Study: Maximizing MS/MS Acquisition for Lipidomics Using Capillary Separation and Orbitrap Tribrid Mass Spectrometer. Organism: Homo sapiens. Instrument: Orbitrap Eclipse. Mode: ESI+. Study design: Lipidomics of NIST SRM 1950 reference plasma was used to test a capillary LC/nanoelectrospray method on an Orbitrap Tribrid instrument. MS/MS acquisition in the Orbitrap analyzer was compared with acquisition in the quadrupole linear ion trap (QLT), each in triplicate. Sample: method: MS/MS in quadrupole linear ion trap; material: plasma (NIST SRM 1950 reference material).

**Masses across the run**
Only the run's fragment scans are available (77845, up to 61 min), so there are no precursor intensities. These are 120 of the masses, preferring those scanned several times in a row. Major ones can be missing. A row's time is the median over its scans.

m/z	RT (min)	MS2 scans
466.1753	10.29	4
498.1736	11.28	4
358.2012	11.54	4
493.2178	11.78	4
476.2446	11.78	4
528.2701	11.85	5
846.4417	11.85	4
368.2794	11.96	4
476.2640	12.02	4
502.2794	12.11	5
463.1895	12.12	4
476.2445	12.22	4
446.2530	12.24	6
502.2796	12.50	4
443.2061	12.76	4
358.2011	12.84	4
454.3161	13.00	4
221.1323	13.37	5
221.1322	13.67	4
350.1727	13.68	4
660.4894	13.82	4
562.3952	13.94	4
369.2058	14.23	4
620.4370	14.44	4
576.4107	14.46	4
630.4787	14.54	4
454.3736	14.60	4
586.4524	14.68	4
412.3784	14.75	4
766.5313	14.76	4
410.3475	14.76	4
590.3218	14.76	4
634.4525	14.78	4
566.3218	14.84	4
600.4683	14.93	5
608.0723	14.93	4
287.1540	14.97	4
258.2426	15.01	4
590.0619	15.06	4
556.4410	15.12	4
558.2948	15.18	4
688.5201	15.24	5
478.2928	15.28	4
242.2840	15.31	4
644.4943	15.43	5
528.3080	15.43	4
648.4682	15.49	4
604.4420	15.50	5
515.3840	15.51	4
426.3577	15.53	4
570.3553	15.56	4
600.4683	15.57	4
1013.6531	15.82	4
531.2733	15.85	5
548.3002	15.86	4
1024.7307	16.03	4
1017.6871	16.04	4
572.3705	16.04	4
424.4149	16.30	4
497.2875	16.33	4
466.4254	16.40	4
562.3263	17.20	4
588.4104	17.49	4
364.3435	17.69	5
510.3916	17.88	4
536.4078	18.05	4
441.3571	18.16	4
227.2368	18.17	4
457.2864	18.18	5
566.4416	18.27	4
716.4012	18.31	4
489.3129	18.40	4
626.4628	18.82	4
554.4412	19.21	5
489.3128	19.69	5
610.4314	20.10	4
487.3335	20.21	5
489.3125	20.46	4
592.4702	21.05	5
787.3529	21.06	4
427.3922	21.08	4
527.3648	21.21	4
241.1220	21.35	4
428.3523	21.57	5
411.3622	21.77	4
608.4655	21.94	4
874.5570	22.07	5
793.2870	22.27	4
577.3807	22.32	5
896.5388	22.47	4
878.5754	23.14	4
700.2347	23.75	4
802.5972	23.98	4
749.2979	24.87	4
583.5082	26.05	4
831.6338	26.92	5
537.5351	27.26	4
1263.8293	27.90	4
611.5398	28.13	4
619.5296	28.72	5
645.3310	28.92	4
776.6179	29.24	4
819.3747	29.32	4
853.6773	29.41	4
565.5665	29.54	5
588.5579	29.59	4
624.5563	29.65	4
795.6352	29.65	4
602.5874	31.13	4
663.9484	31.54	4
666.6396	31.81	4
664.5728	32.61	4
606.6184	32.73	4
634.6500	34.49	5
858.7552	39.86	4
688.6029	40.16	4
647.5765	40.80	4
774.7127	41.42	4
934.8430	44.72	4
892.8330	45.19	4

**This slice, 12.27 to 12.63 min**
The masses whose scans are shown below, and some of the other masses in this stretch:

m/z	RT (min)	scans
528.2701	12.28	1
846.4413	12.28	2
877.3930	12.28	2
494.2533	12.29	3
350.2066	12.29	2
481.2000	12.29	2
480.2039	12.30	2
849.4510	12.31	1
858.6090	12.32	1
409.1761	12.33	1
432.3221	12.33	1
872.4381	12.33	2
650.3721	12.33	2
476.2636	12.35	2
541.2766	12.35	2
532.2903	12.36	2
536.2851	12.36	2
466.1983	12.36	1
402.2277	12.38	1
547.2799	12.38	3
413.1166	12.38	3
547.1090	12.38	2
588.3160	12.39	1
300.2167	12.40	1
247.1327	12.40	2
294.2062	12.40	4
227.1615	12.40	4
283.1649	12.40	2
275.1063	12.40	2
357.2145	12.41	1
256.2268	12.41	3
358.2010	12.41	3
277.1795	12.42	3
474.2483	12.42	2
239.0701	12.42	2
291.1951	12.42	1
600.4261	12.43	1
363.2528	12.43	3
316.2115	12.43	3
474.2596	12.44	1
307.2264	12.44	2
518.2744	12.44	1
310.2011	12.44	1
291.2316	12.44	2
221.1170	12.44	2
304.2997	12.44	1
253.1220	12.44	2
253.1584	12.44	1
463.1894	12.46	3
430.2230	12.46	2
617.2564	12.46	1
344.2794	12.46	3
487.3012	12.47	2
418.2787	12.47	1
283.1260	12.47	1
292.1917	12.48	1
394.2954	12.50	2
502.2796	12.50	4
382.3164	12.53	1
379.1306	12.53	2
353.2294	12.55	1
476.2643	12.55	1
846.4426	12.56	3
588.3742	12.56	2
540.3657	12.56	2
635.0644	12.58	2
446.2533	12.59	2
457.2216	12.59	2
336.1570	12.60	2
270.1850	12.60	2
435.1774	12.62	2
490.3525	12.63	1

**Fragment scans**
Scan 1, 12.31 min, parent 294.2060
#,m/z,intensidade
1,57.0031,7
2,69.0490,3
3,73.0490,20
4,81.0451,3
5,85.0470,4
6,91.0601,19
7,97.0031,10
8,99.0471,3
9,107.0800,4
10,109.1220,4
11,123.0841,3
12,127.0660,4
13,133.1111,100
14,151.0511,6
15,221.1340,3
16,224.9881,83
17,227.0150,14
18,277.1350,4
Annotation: Tentative composition C17H28NO3+. A better scan would help confirm this. Some main peaks are unassigned, so the spectrum may be mixed.

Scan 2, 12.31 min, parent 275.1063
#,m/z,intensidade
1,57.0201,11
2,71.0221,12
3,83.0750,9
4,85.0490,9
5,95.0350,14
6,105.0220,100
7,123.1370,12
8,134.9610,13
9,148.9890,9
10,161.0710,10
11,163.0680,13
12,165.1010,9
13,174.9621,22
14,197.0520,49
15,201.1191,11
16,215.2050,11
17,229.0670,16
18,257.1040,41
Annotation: Formula: undetermined. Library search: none.

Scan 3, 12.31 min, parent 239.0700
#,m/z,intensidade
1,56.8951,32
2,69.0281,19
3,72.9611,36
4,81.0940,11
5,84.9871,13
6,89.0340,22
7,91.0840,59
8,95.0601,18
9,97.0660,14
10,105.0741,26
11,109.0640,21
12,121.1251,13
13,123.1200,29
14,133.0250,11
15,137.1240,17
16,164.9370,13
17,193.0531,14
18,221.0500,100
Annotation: Formula: undetermined. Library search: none.

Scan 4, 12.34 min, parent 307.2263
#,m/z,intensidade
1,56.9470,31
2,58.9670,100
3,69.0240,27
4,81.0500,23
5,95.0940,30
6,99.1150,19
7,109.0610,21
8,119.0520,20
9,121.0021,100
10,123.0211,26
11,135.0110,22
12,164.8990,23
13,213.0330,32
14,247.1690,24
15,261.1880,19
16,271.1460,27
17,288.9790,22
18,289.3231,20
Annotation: Tentative composition C19H31O3+. Another ion of the same compound would help confirm this. Some main peaks are unassigned, so the spectrum may be mixed.

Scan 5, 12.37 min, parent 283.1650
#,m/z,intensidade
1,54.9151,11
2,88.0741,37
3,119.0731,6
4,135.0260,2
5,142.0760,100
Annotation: Tentative composition C14H23N2O4+. A better scan would help confirm this. Some main peaks are unassigned, so the spectrum may be mixed.

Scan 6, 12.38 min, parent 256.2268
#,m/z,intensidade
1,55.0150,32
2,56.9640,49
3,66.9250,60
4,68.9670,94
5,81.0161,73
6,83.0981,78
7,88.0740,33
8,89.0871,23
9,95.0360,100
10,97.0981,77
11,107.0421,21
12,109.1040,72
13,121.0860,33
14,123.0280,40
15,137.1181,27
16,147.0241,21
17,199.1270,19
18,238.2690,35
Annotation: Tentative composition C15H30NO2+.

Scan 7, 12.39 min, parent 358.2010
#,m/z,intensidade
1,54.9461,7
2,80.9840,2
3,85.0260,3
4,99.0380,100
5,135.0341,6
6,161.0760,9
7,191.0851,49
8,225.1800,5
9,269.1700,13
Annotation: Composition C21H28NO4+; not identified further. A better scan would help confirm this. Some main peaks are unassigned, so the spectrum may be mixed.

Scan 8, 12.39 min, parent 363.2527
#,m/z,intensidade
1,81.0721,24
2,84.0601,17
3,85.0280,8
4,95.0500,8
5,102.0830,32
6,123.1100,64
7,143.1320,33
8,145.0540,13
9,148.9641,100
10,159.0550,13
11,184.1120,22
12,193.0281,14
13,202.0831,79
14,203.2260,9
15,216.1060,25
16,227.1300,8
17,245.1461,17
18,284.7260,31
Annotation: Tentative composition C22H35O4+. Some main peaks are unassigned, so the spectrum may be mixed.

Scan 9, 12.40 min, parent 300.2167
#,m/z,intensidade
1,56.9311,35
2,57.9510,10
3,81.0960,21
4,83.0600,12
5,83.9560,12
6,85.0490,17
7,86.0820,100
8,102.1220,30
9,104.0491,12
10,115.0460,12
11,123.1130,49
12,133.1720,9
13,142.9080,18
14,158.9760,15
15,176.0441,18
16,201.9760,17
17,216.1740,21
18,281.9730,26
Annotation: Tentative composition C16H30NO4+.

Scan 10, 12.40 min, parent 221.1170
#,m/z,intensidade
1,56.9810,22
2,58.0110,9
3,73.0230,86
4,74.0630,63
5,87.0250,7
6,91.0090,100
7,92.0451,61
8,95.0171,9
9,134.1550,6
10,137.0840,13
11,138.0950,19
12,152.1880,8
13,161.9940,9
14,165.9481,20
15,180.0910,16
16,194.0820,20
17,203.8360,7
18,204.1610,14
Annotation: Composition C13H17O3+; not identified further. A better scan would help confirm this. Some main peaks are unassigned, so the spectrum may be mixed.

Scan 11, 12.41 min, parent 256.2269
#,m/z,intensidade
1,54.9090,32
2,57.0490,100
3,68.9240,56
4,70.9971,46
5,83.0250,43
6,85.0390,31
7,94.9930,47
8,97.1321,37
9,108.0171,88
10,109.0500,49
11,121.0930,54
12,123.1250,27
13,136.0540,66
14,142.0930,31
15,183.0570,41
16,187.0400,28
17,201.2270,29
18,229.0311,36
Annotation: Tentative composition C15H30NO2+. Some main peaks are unassigned, so the spectrum may be mixed.

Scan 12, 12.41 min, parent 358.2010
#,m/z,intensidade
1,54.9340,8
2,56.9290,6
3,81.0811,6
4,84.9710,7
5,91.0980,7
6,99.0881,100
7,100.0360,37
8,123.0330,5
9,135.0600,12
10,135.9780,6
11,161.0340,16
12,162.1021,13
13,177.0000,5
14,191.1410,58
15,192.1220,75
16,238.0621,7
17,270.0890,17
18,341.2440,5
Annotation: Composition C21H28NO4+; not identified further. A better scan would help confirm this.

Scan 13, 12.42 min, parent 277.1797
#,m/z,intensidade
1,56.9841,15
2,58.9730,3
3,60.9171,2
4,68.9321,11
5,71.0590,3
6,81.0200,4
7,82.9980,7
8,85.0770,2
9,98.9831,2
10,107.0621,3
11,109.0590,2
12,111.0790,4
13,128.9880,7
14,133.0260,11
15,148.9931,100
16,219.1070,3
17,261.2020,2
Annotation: Tentative composition C17H25O3+. Another ion of the same compound would help confirm this. Some main peaks are unassigned, so the spectrum may be mixed.

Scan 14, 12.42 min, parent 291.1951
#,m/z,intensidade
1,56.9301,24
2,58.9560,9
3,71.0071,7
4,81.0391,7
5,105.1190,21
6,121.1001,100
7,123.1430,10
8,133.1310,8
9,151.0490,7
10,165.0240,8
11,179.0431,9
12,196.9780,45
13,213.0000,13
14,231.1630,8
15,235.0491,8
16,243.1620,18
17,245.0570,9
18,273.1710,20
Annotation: Tentative composition C18H27O3+.

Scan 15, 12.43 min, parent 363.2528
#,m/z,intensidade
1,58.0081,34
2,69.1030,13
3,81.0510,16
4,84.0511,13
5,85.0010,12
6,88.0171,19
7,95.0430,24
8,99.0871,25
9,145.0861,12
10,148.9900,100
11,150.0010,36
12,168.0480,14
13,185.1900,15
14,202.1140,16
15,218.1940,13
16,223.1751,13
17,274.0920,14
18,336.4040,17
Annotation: Tentative composition C22H35O4+. A better scan would help confirm this. Some main peaks are unassigned, so the spectrum may be mixed.

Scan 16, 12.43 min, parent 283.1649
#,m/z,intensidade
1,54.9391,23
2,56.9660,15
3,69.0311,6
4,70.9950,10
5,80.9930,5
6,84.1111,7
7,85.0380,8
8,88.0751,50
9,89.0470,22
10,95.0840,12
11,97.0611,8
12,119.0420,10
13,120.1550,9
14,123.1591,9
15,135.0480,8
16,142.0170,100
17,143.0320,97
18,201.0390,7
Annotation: Tentative composition C14H23N2O4+. A better scan would help confirm this.

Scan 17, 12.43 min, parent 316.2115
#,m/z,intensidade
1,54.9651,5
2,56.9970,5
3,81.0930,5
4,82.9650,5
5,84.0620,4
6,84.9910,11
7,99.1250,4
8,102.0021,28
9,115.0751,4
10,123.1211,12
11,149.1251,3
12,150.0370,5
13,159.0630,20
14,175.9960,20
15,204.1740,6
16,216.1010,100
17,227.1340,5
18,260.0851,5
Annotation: Composition C16H30NO5+; not identified further. A better scan would help confirm this.

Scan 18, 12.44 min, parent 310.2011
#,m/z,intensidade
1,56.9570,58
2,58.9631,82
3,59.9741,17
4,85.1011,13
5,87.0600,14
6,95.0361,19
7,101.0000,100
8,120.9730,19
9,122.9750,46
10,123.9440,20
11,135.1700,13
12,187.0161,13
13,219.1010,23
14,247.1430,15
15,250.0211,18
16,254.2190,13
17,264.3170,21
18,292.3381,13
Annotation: Tentative composition C17H28NO4+. Some main peaks are unassigned, so the spectrum may be mixed.

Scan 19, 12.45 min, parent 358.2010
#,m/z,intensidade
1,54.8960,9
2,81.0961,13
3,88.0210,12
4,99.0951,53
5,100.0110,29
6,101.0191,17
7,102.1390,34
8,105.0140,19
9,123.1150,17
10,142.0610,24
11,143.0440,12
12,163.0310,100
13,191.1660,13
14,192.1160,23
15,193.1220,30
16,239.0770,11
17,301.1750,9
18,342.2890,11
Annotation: Composition C21H28NO4+; not identified further. A better scan would help confirm this. Some main peaks are unassigned, so the spectrum may be mixed.

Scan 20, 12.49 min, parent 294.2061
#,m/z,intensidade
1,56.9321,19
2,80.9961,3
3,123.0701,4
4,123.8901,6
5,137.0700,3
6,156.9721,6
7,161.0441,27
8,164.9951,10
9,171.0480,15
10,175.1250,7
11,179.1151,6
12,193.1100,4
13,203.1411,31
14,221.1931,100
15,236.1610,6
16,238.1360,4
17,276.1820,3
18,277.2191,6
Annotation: Tentative composition C17H28NO3+. Some main peaks are unassigned, so the spectrum may be mixed.

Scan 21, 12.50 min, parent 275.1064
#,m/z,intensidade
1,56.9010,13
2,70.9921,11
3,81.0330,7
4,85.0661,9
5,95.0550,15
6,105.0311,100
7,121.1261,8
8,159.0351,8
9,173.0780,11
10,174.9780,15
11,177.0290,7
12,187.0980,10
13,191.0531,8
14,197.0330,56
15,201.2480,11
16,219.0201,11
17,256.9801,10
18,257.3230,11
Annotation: Composition C19H15O2+; not identified further. A better scan would help confirm this. Some main peaks are unassigned, so the spectrum may be mixed.

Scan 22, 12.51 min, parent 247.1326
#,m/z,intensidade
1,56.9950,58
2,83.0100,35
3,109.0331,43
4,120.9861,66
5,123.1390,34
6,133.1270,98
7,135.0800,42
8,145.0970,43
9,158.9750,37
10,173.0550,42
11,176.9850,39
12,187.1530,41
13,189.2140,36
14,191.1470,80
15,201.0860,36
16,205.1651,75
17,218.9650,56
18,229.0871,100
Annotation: Formula: undetermined. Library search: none.

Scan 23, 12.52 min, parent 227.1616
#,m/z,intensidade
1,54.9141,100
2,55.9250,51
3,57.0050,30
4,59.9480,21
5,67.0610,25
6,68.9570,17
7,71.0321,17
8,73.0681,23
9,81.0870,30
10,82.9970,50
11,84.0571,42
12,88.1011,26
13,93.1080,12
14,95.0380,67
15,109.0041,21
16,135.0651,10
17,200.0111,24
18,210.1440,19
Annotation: Formula: undetermined. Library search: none.

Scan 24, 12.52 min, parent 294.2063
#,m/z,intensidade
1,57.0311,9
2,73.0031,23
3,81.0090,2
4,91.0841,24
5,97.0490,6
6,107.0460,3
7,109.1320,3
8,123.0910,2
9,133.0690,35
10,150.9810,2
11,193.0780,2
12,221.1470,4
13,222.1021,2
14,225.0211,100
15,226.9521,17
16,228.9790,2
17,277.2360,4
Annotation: Tentative composition C17H28NO3+. Some main peaks are unassigned, so the spectrum may be mixed.

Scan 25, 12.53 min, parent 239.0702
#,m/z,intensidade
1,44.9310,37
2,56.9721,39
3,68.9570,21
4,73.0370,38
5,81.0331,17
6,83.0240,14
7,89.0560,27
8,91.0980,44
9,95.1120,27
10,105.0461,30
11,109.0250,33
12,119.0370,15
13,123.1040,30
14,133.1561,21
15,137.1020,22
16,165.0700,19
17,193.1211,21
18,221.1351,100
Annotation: Precursor loses C2H2O3 to 165.0700. Formula: undetermined. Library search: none.

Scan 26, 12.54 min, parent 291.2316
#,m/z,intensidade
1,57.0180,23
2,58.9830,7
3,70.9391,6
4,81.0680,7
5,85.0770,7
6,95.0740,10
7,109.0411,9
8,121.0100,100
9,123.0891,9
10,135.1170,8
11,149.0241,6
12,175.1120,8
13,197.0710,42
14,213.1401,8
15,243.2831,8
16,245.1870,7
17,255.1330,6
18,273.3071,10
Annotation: Tentative composition C19H31O2+. Some main peaks are unassigned, so the spectrum may be mixed.

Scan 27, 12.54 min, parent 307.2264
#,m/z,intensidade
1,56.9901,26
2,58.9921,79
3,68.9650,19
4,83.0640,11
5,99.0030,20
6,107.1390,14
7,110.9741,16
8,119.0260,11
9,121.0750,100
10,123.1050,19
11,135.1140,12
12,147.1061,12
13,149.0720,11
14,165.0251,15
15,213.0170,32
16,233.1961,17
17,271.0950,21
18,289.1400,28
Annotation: Formula: undetermined. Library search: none.

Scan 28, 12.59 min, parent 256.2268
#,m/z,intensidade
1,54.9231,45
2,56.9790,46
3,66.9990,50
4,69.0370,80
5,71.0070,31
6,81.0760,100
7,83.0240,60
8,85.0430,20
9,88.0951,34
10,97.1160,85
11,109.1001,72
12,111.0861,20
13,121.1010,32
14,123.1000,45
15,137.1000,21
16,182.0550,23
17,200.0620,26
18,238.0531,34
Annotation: Tentative composition C15H30NO2+. Some main peaks are unassigned, so the spectrum may be mixed.

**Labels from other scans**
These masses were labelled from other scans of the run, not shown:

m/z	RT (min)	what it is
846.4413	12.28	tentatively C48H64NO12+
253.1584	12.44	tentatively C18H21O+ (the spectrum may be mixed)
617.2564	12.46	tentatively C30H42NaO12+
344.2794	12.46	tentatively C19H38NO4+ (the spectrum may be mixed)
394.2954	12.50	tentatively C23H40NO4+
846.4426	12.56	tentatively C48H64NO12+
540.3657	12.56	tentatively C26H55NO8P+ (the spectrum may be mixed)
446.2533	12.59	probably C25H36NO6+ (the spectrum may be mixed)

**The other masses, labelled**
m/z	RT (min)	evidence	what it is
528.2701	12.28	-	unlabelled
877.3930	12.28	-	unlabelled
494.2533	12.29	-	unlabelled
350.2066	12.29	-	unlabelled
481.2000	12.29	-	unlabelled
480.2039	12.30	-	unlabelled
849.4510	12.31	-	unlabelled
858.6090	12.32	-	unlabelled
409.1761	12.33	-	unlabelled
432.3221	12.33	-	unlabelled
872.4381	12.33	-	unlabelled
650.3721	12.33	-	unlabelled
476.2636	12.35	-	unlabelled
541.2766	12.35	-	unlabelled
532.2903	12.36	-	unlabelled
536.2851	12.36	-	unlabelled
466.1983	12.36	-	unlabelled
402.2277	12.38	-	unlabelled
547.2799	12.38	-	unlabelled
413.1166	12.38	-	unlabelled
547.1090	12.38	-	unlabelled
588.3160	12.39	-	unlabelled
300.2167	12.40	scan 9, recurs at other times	tentatively C16H30NO4+ (perhaps background, or a peak's tail)
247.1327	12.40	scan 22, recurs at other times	unlabelled (perhaps background, or a peak's tail)
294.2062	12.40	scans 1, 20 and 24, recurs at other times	tentatively C17H28NO3+ (the spectrum may be mixed) (perhaps background, or a peak's tail)
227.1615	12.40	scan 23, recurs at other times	unlabelled (perhaps background, or a peak's tail)
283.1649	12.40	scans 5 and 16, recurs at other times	tentatively C14H23N2O4+ (the spectrum may be mixed) (perhaps background, or a peak's tail)
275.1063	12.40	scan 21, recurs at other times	probably C19H15O2+ (the spectrum may be mixed) (perhaps background, or a peak's tail)
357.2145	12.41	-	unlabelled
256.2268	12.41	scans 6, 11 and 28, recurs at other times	tentatively C15H30NO2+ (perhaps background, or a peak's tail)
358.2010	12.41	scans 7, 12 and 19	probably C21H28NO4+ (the spectrum may be mixed)
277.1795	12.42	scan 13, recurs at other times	tentatively C17H25O3+ (the spectrum may be mixed) (perhaps background, or a peak's tail)
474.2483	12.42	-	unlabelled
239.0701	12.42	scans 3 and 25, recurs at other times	unlabelled (perhaps background, or a peak's tail)
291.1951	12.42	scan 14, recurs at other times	tentatively C18H27O3+ (perhaps background, or a peak's tail)
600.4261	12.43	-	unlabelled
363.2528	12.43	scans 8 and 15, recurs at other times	tentatively C22H35O4+ (the spectrum may be mixed) (perhaps background, or a peak's tail)
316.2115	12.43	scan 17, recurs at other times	probably C16H30NO5+ (perhaps background, or a peak's tail)
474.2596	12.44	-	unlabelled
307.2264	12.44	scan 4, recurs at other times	tentatively C19H31O3+ (the spectrum may be mixed) (perhaps background, or a peak's tail)
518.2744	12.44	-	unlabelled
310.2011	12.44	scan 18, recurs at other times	tentatively C17H28NO4+ (the spectrum may be mixed) (perhaps background, or a peak's tail)
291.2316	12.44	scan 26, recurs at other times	tentatively C19H31O2+ (the spectrum may be mixed) (perhaps background, or a peak's tail)
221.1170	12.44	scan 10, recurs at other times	probably C13H17O3+ (the spectrum may be mixed) (perhaps background, or a peak's tail)
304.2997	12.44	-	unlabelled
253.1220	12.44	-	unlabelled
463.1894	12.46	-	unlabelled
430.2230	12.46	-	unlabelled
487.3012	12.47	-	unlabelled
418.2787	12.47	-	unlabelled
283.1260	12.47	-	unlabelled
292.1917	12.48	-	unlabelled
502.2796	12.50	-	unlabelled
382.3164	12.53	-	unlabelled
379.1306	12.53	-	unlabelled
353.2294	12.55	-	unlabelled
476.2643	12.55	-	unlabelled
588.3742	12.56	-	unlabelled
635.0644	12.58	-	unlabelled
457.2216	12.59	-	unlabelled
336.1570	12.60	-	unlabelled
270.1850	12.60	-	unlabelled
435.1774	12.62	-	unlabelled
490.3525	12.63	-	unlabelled